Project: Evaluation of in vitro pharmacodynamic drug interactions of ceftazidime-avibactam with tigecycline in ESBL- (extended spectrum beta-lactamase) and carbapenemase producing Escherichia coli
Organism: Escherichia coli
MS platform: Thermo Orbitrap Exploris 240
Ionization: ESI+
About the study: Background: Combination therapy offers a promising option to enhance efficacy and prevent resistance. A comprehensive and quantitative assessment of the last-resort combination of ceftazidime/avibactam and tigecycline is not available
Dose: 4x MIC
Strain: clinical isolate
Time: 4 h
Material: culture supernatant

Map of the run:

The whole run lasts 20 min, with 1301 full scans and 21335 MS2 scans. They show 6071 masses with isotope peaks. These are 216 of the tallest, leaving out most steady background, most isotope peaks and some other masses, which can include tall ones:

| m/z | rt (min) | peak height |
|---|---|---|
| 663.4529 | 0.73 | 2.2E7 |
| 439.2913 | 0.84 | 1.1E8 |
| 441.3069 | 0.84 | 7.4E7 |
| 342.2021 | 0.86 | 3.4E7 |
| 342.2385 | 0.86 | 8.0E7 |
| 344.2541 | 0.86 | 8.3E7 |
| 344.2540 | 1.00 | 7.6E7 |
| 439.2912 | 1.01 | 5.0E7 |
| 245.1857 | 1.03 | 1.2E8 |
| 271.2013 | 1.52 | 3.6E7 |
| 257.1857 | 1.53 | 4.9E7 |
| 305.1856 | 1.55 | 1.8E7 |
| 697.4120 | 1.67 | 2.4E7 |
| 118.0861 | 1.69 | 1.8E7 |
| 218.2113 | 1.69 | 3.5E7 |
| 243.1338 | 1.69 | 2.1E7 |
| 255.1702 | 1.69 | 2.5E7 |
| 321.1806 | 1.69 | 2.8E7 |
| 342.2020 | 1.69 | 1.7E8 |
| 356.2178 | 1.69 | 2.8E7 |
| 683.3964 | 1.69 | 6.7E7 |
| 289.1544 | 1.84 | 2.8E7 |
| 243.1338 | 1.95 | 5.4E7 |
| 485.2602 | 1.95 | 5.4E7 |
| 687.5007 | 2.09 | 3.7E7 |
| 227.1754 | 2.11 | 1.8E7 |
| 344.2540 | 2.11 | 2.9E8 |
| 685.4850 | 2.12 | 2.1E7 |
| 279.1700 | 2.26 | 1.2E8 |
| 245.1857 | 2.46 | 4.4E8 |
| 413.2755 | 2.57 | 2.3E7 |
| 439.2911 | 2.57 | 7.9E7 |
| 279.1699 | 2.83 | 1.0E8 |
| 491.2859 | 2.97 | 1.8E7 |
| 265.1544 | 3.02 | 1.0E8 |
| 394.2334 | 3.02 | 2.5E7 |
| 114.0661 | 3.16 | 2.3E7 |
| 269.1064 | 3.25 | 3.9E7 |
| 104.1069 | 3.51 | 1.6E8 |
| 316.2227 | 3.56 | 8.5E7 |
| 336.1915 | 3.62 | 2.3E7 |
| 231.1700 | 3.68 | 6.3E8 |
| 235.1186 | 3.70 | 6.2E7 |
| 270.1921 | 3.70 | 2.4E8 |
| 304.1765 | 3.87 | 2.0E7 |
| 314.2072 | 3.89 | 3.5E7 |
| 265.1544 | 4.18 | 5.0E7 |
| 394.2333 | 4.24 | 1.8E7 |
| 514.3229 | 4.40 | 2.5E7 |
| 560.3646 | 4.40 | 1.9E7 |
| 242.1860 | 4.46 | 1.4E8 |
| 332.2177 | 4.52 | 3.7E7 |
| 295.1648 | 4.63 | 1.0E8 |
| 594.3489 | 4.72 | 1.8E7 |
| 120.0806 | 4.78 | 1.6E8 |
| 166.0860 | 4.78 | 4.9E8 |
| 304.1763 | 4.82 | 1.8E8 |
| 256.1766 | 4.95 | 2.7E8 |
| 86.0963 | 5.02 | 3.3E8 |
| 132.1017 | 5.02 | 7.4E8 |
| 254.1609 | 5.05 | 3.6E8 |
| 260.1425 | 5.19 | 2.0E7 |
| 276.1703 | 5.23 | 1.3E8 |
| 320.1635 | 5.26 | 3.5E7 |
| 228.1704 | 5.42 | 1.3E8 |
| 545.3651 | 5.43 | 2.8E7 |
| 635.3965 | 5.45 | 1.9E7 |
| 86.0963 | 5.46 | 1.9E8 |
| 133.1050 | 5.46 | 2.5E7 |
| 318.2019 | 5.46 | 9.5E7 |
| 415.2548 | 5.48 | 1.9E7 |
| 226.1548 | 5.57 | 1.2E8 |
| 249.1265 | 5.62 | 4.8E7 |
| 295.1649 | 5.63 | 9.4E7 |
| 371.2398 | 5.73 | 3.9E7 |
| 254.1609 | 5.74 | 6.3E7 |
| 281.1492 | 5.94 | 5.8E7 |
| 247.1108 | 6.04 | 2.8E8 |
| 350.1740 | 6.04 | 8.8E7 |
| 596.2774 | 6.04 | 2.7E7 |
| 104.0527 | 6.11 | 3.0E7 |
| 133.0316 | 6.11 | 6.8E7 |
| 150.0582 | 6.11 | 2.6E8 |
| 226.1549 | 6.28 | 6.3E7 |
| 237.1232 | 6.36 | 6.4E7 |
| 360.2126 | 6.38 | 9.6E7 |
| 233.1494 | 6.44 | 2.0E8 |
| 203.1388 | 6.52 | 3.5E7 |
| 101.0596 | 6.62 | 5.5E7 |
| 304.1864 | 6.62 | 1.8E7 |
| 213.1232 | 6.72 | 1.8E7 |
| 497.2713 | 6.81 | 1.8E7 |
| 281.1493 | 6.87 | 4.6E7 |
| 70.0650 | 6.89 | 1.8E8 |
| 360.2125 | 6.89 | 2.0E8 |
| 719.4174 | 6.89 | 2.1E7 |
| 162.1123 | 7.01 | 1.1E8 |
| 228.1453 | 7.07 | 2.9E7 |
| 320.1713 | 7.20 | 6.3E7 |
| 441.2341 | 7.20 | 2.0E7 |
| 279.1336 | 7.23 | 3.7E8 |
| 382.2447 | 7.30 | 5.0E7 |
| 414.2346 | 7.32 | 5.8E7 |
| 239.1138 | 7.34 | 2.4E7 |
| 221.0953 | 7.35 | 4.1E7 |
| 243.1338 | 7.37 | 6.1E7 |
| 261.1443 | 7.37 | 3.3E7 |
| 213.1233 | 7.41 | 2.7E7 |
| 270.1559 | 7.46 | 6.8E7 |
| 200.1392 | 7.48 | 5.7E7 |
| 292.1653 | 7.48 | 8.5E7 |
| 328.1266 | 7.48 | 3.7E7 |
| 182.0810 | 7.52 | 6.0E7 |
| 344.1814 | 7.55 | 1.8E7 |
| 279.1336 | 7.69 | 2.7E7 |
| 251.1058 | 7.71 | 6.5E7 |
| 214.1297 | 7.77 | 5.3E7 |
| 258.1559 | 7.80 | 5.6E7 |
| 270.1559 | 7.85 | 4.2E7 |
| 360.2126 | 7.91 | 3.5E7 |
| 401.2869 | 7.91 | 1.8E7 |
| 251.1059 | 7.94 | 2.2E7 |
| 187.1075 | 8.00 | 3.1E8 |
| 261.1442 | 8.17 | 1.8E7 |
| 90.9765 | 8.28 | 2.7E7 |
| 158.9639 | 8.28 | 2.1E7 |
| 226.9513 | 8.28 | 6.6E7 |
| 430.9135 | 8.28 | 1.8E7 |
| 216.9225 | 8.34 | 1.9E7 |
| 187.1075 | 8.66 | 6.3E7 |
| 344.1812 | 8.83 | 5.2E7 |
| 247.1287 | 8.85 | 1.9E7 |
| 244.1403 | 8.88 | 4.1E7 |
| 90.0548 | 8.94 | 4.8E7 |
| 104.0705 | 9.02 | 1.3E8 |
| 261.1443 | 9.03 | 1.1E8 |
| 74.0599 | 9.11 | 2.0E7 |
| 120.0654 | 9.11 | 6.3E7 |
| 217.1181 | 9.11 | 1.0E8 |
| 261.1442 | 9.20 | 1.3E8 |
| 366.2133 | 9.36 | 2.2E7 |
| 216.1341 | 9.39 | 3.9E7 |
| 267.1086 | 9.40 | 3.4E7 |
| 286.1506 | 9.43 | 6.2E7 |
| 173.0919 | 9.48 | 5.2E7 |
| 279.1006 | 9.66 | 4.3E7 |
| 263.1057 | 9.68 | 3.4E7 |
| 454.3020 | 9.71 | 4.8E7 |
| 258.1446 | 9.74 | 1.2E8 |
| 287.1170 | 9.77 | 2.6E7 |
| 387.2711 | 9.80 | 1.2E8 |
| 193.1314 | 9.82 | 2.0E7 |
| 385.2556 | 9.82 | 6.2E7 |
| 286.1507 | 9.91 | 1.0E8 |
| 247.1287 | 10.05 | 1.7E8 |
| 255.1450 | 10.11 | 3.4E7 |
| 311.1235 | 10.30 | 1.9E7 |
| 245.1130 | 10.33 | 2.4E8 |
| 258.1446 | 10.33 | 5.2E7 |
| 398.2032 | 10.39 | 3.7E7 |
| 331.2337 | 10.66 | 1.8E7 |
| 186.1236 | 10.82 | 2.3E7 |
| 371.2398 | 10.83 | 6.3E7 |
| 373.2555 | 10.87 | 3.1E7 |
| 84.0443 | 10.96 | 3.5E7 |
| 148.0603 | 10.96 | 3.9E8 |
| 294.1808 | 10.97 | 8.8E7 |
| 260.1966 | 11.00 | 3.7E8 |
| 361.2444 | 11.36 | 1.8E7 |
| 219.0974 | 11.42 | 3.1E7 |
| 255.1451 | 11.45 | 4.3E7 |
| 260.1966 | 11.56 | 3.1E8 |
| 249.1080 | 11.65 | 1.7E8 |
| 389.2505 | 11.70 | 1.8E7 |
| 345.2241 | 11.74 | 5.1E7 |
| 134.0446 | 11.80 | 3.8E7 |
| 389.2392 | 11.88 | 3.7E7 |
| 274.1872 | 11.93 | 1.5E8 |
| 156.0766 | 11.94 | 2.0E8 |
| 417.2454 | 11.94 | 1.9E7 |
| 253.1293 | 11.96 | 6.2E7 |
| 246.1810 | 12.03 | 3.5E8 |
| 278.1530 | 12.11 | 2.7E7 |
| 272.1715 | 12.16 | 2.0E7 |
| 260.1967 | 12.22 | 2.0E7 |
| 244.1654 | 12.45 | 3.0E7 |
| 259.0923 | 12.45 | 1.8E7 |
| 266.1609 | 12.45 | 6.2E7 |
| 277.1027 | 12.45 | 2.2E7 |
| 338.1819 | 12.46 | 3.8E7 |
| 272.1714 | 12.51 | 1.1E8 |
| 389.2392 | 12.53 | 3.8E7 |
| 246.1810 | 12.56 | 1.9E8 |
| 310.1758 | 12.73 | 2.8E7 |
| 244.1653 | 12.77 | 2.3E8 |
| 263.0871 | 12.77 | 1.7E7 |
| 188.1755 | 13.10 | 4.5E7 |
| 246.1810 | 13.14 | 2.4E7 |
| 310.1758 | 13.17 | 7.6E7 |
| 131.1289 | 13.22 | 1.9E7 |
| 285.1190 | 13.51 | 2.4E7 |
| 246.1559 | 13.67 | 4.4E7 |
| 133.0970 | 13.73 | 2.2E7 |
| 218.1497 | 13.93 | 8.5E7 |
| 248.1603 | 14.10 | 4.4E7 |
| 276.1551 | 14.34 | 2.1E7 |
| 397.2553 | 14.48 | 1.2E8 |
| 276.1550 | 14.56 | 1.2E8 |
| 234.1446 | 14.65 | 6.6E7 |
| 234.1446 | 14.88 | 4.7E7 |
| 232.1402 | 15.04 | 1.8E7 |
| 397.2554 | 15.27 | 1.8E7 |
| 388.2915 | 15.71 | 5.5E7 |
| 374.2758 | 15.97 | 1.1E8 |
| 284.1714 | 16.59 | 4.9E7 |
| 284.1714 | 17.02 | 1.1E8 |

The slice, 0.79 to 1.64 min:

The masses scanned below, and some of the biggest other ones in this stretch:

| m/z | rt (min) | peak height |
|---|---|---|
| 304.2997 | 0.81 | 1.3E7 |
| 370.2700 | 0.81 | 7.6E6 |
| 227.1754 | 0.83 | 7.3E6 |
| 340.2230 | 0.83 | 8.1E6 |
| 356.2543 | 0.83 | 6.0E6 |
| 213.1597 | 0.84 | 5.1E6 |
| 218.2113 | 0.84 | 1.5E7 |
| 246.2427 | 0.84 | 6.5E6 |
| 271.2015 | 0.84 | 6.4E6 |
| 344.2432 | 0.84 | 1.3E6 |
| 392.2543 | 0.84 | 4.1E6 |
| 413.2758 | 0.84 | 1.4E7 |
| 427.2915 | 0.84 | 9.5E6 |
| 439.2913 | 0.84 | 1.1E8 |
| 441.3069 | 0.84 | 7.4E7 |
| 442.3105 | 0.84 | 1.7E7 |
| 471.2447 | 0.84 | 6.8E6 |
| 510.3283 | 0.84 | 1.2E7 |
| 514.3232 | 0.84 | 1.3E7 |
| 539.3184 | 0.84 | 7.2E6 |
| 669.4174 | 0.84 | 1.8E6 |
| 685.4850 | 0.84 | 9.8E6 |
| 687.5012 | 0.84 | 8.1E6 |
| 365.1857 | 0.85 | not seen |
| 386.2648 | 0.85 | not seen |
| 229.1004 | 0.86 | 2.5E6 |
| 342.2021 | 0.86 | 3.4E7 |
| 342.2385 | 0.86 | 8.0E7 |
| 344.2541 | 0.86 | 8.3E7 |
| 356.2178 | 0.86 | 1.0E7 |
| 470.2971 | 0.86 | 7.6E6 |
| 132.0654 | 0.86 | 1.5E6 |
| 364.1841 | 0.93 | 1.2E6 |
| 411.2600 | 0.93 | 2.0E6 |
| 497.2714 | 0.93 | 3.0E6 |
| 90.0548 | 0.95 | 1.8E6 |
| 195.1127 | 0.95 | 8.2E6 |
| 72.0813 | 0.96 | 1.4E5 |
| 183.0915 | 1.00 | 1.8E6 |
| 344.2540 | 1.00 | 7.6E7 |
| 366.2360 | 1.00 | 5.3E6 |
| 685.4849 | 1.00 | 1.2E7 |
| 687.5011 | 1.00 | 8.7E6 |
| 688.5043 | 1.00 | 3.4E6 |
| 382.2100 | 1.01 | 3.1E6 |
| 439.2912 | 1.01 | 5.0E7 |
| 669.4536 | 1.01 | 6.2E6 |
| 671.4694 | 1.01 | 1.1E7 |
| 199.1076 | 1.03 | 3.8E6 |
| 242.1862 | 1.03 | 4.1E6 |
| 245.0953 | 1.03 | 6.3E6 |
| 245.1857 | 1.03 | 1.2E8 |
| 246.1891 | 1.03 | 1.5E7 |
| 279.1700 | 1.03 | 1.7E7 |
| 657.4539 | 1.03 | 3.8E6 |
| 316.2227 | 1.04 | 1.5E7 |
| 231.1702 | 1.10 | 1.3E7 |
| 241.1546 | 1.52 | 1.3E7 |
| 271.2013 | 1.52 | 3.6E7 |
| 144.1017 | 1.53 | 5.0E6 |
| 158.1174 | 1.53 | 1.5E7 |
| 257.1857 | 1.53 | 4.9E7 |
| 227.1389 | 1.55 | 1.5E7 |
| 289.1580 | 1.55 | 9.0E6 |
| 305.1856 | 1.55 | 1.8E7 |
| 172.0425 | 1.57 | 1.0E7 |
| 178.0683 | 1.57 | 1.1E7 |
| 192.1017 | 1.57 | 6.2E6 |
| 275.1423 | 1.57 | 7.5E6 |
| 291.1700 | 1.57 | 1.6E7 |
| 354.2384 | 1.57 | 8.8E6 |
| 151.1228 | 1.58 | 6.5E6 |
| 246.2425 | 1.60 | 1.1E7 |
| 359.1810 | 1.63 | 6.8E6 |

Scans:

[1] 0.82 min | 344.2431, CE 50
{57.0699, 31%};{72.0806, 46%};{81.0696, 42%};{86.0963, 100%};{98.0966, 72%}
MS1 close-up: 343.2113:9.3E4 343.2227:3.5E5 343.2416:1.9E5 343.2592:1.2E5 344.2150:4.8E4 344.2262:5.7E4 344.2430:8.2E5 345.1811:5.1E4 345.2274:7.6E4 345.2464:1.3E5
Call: C18H34NO5+; most likely C18H33NO5 as [M+H]+. No structure assigned.
Peaks:
57.0699 C4H9+
72.0806 C4H10N+
81.0696 C6H9+
86.0963 C5H12N+
98.0966 C6H12N+
Structure candidates for C18H33NO5 [M+H]+, most likely first:
CN1C(C)(C)CC(OC(=O)CCC(=O)OOC(C)(C)C)CC1(C)C, p=37%
not listed, p=63%

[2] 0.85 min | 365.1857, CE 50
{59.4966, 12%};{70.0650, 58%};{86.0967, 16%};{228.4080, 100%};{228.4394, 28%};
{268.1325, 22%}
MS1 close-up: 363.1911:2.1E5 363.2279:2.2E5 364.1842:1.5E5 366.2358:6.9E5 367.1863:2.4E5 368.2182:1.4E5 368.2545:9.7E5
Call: Ion formula C22H25N2O3+; adduct and structure open. A better scan would help confirm this. Some main peaks are unassigned, so the spectrum may be mixed.

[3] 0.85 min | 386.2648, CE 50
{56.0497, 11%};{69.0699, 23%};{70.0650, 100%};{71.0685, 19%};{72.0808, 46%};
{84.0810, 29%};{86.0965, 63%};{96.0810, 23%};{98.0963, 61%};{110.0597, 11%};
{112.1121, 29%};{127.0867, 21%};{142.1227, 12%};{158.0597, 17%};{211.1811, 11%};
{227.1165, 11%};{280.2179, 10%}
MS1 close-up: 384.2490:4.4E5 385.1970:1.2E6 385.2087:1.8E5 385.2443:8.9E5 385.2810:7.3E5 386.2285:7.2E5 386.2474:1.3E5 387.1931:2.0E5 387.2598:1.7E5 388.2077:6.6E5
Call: Ion formula C19H36N3O5+; adduct and structure open. This ion alone may not settle the call.
Peaks:
56.0497 C3H6N+
69.0699 C5H9+
70.0650 C4H8N+
72.0808 C4H10N+
84.0810 C5H10N+
86.0965 C5H12N+
96.0810 C6H10N+
98.0963 C6H12N+
110.0597 C6H8NO+
112.1121 C7H14N+
127.0867 C6H11N2O+
142.1227 C8H16NO+
158.0597 C10H8NO+
211.1811 C12H23N2O+

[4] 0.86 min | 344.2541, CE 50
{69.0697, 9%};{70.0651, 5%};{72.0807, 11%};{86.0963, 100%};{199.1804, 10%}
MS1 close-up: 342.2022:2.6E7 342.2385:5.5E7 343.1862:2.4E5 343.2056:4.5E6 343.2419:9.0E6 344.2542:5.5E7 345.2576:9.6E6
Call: C17H34N3O4+; most likely C17H33N3O4 as [M+H]+. No structure assigned.
Peaks:
69.0697 C5H9+
70.0651 C4H8N+
72.0807 C4H10N+
86.0963 C5H12N+
199.1804 C11H23N2O+
Structure candidates for C17H33N3O4 [M+H]+, most likely first:
Ile-Ile-Val, CCC(C)C(N)C(=O)NC(C(=O)NC(C(=O)O)C(C)C)C(C)CC, p=18%
Leu-Ile-Val, CCC(C)C(NC(=O)C(N)CC(C)C)C(=O)NC(C(=O)O)C(C)C, p=7%
Ile-Leu-Val, CCC(C)C(N)C(=O)NC(CC(C)C)C(=O)NC(C(=O)O)C(C)C, p=7%
Leu-Leu-Val, CC(C)CC(N)C(=O)NC(CC(C)C)C(=O)NC(C(=O)O)C(C)C, p=5%
not listed, p=63%

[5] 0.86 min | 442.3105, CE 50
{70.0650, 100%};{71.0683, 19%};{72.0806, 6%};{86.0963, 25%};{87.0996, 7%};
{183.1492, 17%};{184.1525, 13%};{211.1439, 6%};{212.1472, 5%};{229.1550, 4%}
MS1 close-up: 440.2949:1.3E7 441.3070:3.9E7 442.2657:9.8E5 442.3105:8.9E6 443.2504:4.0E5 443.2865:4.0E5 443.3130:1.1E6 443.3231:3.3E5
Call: C22H41N4O5+; most likely C22H40N4O5 as [M+H]+. No structure assigned. The selected precursor is its M+1 isotope peak.

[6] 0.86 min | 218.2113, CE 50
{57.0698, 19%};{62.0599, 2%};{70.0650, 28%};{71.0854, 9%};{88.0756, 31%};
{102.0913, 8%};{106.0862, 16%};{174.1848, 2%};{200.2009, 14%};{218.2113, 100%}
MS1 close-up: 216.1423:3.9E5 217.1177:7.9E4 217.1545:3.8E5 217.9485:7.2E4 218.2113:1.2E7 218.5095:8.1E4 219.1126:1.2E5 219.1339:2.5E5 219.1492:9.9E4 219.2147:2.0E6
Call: [M+H]+ of C12H27NO2; best candidate, uncertain: 2-[2-hydroxyethyl(octyl)amino]ethanol, CCCCCCCCN(CCO)CCO.
Peaks:
57.0698 C4H9+
62.0599 C2H8NO+
70.0650 C4H8N+
71.0854 C5H11+
88.0756 C4H10NO+
102.0913 C5H12NO+
106.0862 C4H12NO2+
174.1848 C10H24NO+ (C2H4O lost)
200.2009 C12H26NO+ (H2O lost)
218.2113 C12H28NO2+ precursor
Structure candidates, most likely first:
2-[2-hydroxyethyl(octyl)amino]ethanol, CCCCCCCCN(CCO)CCO as [M+H]+, p=60%
Dodecanoic acid, CCCCCCCCCCCC(=O)O as [M+NH4]+, p=7%
not listed, p=33%

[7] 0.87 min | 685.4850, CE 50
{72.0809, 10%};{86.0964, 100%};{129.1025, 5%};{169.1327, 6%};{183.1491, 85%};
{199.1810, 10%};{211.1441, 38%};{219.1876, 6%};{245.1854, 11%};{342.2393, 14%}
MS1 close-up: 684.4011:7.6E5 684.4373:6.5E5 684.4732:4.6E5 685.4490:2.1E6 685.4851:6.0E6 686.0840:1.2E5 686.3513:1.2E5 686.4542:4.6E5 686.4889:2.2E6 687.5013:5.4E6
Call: Candidate ion formulas, none certain: C34H65N6O8+, score 0.36. By mass alone: 129.1025 C6H13N2O+, 86.0964 C5H12N+, 72.0809 C4H10N+. Possible markers: 86.0964 (leucine or isoleucine immonium).

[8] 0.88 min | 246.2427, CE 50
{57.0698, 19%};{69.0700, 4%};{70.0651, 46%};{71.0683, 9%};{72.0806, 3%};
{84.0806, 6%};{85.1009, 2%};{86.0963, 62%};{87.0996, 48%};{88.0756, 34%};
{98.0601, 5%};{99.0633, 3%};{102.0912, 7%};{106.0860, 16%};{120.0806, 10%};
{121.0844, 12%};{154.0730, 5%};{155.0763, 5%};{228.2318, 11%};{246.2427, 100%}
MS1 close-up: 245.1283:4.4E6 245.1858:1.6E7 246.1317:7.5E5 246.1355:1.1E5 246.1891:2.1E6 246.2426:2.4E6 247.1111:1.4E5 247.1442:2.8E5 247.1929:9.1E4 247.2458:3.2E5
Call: Ion formula C14H32NO2+; adduct and structure open. Class: Fatty Acyls.
Peaks:
57.0698 C4H9+
69.0700 C5H9+
85.1009 C6H13+
228.2318 C14H30NO+ (H2O lost)
246.2427 C14H32NO2+ precursor

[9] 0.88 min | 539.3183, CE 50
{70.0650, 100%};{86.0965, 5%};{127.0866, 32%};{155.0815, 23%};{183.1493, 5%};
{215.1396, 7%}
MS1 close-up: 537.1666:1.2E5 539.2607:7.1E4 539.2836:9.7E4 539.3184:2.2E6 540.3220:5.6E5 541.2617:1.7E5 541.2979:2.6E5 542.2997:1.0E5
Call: Tentatively CCC(C)C(NC(=O)C1CCCN1C(=O)CN)C(=O)NCC(=O)N1CCCC1C(=O)NC(C(=O)O)C(C)C or a related isomer (C25H42N6O7, [M+H]+).
Peaks:
70.0650 C4H8N+
86.0965 C5H12N+
127.0866 C6H11N2O+
155.0815 C7H11N2O2+
183.1493 C10H19N2O+
215.1396 C10H19N2O3+
Structure candidates for C25H42N6O7 [M+H]+, most likely first:
CCC(C)C(NC(=O)C1CCCN1C(=O)CN)C(=O)NCC(=O)N1CCCC1C(=O)NC(C(=O)O)C(C)C, p=18%
CC(C)CC(NC(=O)C1CCCN1C(=O)CN)C(=O)NCC(=O)N1CCCC1C(=O)NC(C(=O)O)C(C)C (in silico), p=5%
not listed, p=77%

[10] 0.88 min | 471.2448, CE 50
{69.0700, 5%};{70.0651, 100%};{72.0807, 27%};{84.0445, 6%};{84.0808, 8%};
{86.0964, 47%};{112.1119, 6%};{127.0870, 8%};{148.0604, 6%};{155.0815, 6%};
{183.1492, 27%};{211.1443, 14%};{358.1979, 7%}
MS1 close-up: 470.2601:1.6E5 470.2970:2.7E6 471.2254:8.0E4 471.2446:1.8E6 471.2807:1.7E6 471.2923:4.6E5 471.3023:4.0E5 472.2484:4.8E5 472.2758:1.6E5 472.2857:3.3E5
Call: C21H35N4O8+; most likely C21H34N4O8 as [M+H]+. No structure assigned. The spectrum may be mixed.
Peaks:
69.0700 C5H9+
70.0651 C4H8N+
72.0807 C4H10N+
84.0445 C4H6NO+
84.0808 C5H10N+
86.0964 C5H12N+
112.1119 C7H14N+
127.0870 C6H11N2O+
148.0604 C5H10NO4+
155.0815 C7H11N2O2+
183.1492 C10H19N2O+
211.1443 C11H19N2O2+
358.1979 C16H28N3O6+
Structure candidates for C21H34N4O8 [M+H]+, most likely first:
CCC(C)C(NC(=O)C1CCC(=O)N1)C(=O)NC(C(=O)NC(CCC(=O)O)C(=O)O)C(C)C (in silico), p=15%
CC(C)CC(NC(=O)C1CCC(=O)N1)C(=O)NC(C(=O)NC(CCC(=O)O)C(=O)O)C(C)C (in silico), p=3%
not listed, p=82%

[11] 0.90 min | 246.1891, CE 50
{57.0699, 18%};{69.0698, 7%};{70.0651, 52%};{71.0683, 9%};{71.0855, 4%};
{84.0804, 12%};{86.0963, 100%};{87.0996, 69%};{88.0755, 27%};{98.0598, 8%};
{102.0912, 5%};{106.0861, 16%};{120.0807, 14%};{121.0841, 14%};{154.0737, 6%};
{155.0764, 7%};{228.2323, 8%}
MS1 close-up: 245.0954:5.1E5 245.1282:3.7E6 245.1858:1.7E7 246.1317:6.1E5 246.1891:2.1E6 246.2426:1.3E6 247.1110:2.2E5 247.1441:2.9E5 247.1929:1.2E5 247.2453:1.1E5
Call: Ion formula C12H25N2O3+; adduct and structure open. The selected precursor is its M+1 isotope peak.

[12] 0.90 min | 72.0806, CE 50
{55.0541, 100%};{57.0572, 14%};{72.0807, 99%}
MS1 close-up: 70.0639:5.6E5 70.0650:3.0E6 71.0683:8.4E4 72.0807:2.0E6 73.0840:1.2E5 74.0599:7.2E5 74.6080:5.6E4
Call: Ion formula C4H10N+; adduct and structure open.
Peaks:
55.0541 C4H7+ (NH3 lost)
72.0807 C4H10N+ precursor

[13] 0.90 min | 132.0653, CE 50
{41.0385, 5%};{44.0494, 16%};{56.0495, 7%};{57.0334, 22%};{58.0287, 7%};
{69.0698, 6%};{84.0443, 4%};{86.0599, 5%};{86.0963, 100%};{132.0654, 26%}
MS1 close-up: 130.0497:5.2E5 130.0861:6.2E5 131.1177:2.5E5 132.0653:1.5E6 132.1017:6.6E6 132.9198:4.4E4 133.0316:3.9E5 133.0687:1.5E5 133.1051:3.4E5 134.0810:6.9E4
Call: Ion formula C5H10NO3+; adduct and structure open. Some main peaks are unassigned, so the spectrum may be mixed. The spectrum may be mixed.

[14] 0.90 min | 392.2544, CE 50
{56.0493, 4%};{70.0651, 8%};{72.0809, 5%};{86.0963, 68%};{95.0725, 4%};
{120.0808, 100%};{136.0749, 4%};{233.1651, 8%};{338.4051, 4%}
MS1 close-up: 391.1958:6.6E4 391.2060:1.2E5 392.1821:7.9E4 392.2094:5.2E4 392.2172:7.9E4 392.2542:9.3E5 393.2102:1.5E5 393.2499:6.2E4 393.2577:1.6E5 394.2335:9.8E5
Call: Tentatively Phe-Leu-Ile, CCC(C)C(NC(=O)C(CC(C)C)NC(=O)C(N)Cc1ccccc1)C(=O)O or a related isomer (C21H33N3O4, [M+H]+).
Peaks:
56.0493 C3H6N+
70.0651 C4H8N+
72.0809 C4H10N+
86.0963 C5H12N+
120.0808 C8H10N+
136.0749 C8H10NO+
233.1651 C14H21N2O+

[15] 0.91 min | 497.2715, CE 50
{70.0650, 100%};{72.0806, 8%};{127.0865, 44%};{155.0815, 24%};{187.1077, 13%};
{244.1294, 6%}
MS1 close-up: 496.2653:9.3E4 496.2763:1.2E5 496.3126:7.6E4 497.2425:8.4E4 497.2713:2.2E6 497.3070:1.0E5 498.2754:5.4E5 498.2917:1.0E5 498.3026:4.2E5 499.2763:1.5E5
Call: Tentatively CC(NC(=O)C1CCCN1C(=O)CNC(=O)C(NC(=O)C1CCCN1C(=O)CN)C(C)C)C(=O)O or a related isomer (C22H36N6O7, [M+H]+).
Peaks:
70.0650 C4H8N+
72.0806 C4H10N+
127.0865 C6H11N2O+
155.0815 C7H11N2O2+
187.1077 C8H15N2O3+
244.1294 C10H18N3O4+
Structure candidates for C22H36N6O7 [M+H]+, most likely first:
CC(NC(=O)C1CCCN1C(=O)CNC(=O)C(NC(=O)C1CCCN1C(=O)CN)C(C)C)C(=O)O, p=41%
not listed, p=59%

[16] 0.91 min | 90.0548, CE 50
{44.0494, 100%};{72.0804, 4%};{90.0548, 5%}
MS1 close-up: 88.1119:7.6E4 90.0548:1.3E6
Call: C3H8NO2+; most likely C3H7NO2 as [M+H]+. No structure assigned.
Peaks:
44.0494 C2H6N+ (CH2O2 lost)
90.0548 C3H8NO2+ precursor
Structure candidates for C3H7NO2 [M+H]+, most likely first:
Alanine, CC(N)C(=O)O, p=34%
Sarcosine, CNCC(=O)O, p=4%
beta-Alanine, NCCC(=O)O, p=3%
not listed, p=59%

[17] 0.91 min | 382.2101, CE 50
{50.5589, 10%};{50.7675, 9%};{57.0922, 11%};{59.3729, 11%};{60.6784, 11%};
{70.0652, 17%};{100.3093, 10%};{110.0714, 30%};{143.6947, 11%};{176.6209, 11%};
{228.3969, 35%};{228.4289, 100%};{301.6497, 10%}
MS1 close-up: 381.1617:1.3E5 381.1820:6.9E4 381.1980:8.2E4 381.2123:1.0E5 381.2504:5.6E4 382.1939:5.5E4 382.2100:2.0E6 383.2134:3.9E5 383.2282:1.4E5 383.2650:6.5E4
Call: Ion formula C17H33KN3O4+; adduct and structure open. This ion alone may not settle the call. Some main peaks are unassigned, so the spectrum may be mixed.

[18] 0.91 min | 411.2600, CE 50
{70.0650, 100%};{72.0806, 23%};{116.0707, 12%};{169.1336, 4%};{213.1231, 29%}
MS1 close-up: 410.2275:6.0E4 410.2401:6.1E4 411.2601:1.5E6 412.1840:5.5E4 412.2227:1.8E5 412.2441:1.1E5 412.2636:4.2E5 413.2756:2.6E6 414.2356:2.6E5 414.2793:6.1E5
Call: Tentatively CC(C)C(N)C(=O)NC(C(=O)N1CCCC1C(=O)N1CCCC1C(=O)O)C(C)C or a related isomer (C20H34N4O5, [M+H]+). Class: Polypeptides.
Peaks:
70.0650 C4H8N+
72.0806 C4H10N+
116.0707 C5H10NO2+
169.1336 C9H17N2O+
213.1231 C10H17N2O3+
Structure candidates for C20H34N4O5 [M+H]+, most likely first:
CC(C)C(N)C(=O)NC(C(=O)N1CCCC1C(=O)N1CCCC1C(=O)O)C(C)C, p=48%
not listed, p=52%

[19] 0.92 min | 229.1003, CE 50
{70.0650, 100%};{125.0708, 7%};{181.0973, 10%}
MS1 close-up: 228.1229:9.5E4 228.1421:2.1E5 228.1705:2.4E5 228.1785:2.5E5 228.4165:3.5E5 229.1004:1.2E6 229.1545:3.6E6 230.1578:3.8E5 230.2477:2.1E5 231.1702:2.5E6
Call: C10H17N2O2S+; most likely C10H16N2O2S as [M+H]+. No structure assigned.
Peaks:
70.0650 C4H8N+
125.0708 C6H9N2O+
181.0973 C9H13N2O2+ (CH4S lost)
Structure candidates for C10H16N2O2S [M+H]+, most likely first:
cyclo(methionylpropyl), CSCCC1NC(=O)C2CCCN2C1=O, p=49%
not listed, p=51%

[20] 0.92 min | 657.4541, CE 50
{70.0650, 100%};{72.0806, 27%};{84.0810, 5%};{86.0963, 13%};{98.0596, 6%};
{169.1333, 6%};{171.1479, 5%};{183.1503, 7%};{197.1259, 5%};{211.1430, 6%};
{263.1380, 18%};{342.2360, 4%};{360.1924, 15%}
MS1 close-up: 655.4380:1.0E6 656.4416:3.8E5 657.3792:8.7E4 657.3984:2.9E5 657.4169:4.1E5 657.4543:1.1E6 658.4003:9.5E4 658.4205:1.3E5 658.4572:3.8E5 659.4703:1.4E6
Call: Candidate ion formulas, none certain: C32H61N6O8+, score 0.15. By mass alone: 169.1333 C9H17N2O+, 98.0596 C5H8NO+, 86.0963 C5H12N+, 72.0806 C4H10N+, 70.0650 C4H8N+. Possible markers: 70.0650 (proline immonium).

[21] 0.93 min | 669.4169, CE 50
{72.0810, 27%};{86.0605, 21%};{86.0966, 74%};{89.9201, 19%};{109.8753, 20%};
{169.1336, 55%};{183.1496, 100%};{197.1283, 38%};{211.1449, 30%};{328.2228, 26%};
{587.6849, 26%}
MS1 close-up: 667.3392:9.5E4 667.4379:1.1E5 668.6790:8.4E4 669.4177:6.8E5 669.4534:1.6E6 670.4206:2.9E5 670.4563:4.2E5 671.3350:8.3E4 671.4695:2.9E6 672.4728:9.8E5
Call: C32H57N6O9+; most likely C32H56N6O9 as [M+H]+. No structure assigned.
Peaks:
72.0810 C4H10N+
86.0605 C4H8NO+
86.0966 C5H12N+
169.1336 C9H17N2O+
183.1496 C10H19N2O+
197.1283 C10H17N2O2+
211.1449 C11H19N2O2+
328.2228 C16H30N3O4+

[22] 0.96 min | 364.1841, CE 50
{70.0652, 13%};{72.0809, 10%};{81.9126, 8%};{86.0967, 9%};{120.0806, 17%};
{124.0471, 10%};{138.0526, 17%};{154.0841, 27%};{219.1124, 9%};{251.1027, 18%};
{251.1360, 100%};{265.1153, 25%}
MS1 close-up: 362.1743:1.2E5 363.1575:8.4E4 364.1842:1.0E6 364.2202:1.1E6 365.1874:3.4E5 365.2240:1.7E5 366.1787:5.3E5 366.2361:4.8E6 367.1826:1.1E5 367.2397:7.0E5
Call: C16H27N3NaO5+; most likely C16H27N3O5 as [M+Na]+. No structure assigned.
Peaks:
70.0652 C4H8N+
72.0809 C4H10N+
86.0967 C5H12N+
120.0806 C8H10N+
124.0471 C3H7N3NaO+
138.0526 C5H9NNaO2+
154.0841 C6H13NNaO2+
219.1124 C12H15N2O2+
251.1027 C12H15N2O4+
251.1360 C11H20N2NaO3+
265.1153 C11H18N2NaO4+ (C5H9NO lost)

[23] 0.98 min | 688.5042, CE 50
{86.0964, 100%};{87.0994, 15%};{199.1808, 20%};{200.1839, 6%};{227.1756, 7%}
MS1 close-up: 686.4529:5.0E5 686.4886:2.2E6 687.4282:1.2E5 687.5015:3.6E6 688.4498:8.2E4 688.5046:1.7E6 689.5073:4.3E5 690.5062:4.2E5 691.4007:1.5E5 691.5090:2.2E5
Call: Best ion formula, uncertain: C34H67N6O8+. The selected precursor is its M+1 isotope peak.

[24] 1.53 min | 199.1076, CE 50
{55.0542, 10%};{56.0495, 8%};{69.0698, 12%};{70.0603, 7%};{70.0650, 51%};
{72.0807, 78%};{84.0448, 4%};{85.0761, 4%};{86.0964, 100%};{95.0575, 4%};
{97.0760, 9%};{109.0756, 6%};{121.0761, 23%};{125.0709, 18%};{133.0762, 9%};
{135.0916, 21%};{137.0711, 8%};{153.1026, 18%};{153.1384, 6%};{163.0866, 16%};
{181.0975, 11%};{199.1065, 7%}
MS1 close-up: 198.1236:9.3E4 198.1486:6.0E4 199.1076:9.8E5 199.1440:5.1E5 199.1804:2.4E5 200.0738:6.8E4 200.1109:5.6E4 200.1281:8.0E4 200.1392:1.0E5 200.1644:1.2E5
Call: C9H15N2O3+; most likely C9H14N2O3 as [M+H]+. No structure assigned.
Peaks:
55.0542 C4H7+
56.0495 C3H6N+
69.0698 C5H9+
70.0650 C4H8N+
72.0807 C4H10N+
84.0448 C4H6NO+
85.0761 C4H9N2+
86.0964 C5H12N+
97.0760 C5H9N2+
109.0756 C6H9N2+ (C3H6O3 lost)
121.0761 C7H9N2+ (C2H6O3 lost)
125.0709 C6H9N2O+ (C3H6O2 lost)
133.0762 C8H9N2+
135.0916 C8H11N2+ (CH2O2 + H2O lost)
137.0711 C7H9N2O+ (C2H6O2 lost)
153.1026 C8H13N2O+ (CH2O2 lost)
163.0866 C9H11N2O+ (2 H2O lost)
181.0975 C9H13N2O2+ (H2O lost)
199.1065 C9H15N2O3+ precursor

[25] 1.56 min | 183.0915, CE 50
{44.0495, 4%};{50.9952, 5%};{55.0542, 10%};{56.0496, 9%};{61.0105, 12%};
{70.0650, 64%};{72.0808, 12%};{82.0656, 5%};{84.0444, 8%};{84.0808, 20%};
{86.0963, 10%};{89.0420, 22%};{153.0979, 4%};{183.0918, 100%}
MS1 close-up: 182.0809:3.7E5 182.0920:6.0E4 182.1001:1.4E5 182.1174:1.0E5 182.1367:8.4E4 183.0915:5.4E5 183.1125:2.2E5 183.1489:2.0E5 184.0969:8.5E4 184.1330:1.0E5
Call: Best ion formula, uncertain: C12H11N2+.

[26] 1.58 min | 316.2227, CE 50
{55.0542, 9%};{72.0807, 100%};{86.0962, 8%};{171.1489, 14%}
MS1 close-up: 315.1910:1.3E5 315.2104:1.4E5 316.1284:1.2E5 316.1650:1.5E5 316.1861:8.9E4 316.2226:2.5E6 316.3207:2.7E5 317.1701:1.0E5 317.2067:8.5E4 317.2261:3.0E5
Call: [M+H]+ of C15H29N3O4; probably CC(C)C(N)C(=O)NC(C(=O)NC(C(=O)O)C(C)C)C(C)C or a near isomer.
Peaks:
55.0542 C4H7+
72.0807 C4H10N+
86.0962 C5H12N+
171.1489 C9H19N2O+

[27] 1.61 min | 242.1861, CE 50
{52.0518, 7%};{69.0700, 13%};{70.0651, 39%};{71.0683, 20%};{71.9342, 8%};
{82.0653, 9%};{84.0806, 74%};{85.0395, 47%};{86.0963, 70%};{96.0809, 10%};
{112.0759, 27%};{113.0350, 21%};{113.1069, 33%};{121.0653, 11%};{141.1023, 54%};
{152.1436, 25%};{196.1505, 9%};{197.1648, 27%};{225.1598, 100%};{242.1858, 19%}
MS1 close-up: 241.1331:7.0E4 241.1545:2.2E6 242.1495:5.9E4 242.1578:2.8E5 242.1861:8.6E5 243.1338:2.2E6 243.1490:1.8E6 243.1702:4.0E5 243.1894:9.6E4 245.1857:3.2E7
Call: C12H24N3O2+; most likely C12H23N3O2 as [M+H]+. No structure assigned.
Peaks:
69.0700 C5H9+
70.0651 C4H8N+
82.0653 C5H8N+
84.0806 C5H10N+
85.0395 C3H5N2O+
86.0963 C5H12N+
96.0809 C6H10N+
112.0759 C6H10NO+
113.0350 C4H5N2O2+
113.1069 C6H13N2+
121.0653 C8H9O+
141.1023 C7H13N2O+
152.1436 C10H18N+ (C2H6N2O2 lost)
197.1648 C11H21N2O+ (CH3NO lost)
225.1598 C12H21N2O2+ (NH3 lost)
242.1858 C12H24N3O2+ precursor
Structure candidates for C12H23N3O2 [M+H]+, most likely first:
3-(4-aminobutyl)-6-(2-methylpropyl)piperazine-2,5-dione, CC(C)CC1NC(=O)C(CCCCN)NC1=O, p=34%
3-(4-aminobutyl)-6-[(2S)-butan-2-yl]piperazine-2,5-dione, CCC(C)C1NC(=O)C(CCCCN)NC1=O (in silico), p=12%
not listed, p=54%

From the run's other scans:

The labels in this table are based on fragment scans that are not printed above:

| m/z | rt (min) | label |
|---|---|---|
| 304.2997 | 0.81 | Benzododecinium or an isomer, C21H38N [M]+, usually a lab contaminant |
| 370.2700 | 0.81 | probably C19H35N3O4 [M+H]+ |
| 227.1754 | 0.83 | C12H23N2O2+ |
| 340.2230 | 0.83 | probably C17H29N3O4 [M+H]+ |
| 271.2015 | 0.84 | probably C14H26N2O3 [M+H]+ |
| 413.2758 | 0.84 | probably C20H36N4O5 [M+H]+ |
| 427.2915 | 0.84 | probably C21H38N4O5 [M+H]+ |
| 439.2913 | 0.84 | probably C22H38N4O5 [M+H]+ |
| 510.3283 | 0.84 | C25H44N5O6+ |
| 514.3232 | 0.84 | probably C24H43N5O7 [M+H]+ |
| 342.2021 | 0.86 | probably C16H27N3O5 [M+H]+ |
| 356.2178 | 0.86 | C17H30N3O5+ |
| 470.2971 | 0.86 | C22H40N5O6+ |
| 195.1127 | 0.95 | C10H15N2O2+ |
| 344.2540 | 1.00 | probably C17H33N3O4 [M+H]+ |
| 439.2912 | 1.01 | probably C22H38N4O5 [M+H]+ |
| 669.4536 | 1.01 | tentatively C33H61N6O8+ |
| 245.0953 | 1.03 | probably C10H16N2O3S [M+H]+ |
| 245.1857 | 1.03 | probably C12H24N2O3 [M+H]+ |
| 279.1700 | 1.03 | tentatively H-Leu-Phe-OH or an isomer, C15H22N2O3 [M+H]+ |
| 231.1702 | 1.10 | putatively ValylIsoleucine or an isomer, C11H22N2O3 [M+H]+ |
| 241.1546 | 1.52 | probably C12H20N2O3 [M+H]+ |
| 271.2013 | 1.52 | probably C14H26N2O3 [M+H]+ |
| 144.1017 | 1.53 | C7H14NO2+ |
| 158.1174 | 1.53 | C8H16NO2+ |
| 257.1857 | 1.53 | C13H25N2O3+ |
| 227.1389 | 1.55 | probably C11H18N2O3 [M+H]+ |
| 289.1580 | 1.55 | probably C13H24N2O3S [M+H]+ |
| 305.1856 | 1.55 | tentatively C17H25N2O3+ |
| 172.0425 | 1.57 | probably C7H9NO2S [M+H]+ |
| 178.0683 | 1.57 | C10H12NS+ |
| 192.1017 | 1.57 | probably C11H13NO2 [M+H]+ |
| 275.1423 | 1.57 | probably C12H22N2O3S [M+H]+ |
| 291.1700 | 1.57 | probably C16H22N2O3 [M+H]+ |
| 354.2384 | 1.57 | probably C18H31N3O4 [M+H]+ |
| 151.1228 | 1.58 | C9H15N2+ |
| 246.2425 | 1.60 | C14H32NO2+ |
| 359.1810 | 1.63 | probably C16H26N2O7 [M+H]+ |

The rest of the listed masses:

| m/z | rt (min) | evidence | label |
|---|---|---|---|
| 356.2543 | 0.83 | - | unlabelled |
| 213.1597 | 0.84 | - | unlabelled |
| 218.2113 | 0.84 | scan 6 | tentatively 2-[2-hydroxyethyl(octyl)amino]ethanol, C12H27NO2 [M+H]+, usually a lab contaminant |
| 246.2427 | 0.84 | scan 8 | C14H32NO2+ |
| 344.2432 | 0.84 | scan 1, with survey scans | probably an isotope peak of 342.2385, and not the ion that its scan alone suggests |
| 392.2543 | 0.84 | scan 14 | tentatively Phe-Leu-Ile or an isomer, C21H33N3O4 [M+H]+ |
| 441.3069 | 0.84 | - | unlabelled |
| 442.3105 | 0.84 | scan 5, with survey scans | probably an isotope peak of 441.3069 |
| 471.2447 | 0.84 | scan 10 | probably C21H34N4O8 [M+H]+ (the spectrum may be mixed) |
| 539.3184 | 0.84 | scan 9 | tentatively CCC(C)C(NC(=O)C1CCCN1C(=O)CN)C(=O)NCC(=O)N1CCCC1C(=O)NC(C(=O)O)C(C)C or an isomer, C25H42N6O7 [M+H]+ |
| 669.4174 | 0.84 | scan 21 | probably C32H56N6O9 [M+H]+ |
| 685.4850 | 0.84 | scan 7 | unlabelled |
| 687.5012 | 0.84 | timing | probably [2M+H]+ of the molecule that gives 344.2541 (C17H33N3O4) |
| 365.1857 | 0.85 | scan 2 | probably C22H25N2O3+ (the spectrum may be mixed) (not in the survey scan, so doubtful) |
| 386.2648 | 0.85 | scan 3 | probably C19H36N3O5+ (not in the survey scan, so doubtful) |
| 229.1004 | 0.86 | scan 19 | probably C10H16N2O2S [M+H]+ |
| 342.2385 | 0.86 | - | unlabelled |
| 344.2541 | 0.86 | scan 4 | probably C17H33N3O4 [M+H]+ |
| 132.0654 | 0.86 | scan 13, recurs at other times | probably C5H10NO3+ (the spectrum may be mixed) (perhaps background, or a peak's tail) |
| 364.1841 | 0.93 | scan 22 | probably C16H27N3O5 [M+Na]+ |
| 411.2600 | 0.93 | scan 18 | tentatively CC(C)C(N)C(=O)NC(C(=O)N1CCCC1C(=O)N1CCCC1C(=O)O)C(C)C or an isomer, C20H34N4O5 [M+H]+ |
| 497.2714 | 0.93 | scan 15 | tentatively CC(NC(=O)C1CCCN1C(=O)CNC(=O)C(NC(=O)C1CCCN1C(=O)CN)C(C)C)C(=O)O or an isomer, C22H36N6O7 [M+H]+ |
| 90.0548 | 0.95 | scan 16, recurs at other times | probably C3H7NO2 [M+H]+ (perhaps background, or a peak's tail) |
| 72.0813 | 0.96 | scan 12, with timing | C4H10N+, probably an in-source fragment of the molecule that gives 316.2227 (likely CC(C)C(N)C(=O)NC(C(=O)NC(C(=O)O)C(C)C)C(C)C or an isomer) |
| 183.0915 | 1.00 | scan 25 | tentatively C12H11N2+ |
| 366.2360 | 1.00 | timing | probably [M+Na]+ of the molecule that gives 344.2540 (C17H33N3O4) |
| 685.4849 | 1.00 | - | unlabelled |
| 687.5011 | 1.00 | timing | probably [2M+H]+ of the molecule that gives 344.2540 (C17H33N3O4) |
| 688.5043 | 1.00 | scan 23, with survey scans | probably an isotope peak of 687.5011 |
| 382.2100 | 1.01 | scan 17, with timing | probably [M+K]+ of the molecule that gives 344.2540 (C17H33N3O4) |
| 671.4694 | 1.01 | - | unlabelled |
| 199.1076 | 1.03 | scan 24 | probably C9H14N2O3 [M+H]+ |
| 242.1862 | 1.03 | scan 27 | probably C12H23N3O2 [M+H]+ |
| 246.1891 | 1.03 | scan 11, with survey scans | probably an isotope peak of 245.1857 |
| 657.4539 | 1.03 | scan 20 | unlabelled |
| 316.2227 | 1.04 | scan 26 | likely CC(C)C(N)C(=O)NC(C(=O)NC(C(=O)O)C(C)C)C(C)C or an isomer, C15H29N3O4 [M+H]+ |

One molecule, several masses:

- At 0.86 min, 2 masses probably come from one molecule, C17H33N3O4: 344.2541 [M+H]+ and 687.5012 [2M+H]+.
- At 1.00 min, 4 masses probably come from one molecule, C17H33N3O4: 344.2540 [M+H]+, 366.2360 [M+Na]+, 382.2100 [M+K]+ and 687.5011 [2M+H]+.
- At 1.04 min, 2 masses probably come from one molecule, likely CC(C)C(N)C(=O)NC(C(=O)NC(C(=O)O)C(C)C)C(C)C or an isomer (C15H29N3O4): 316.2227 [M+H]+ and 72.0813 fragment.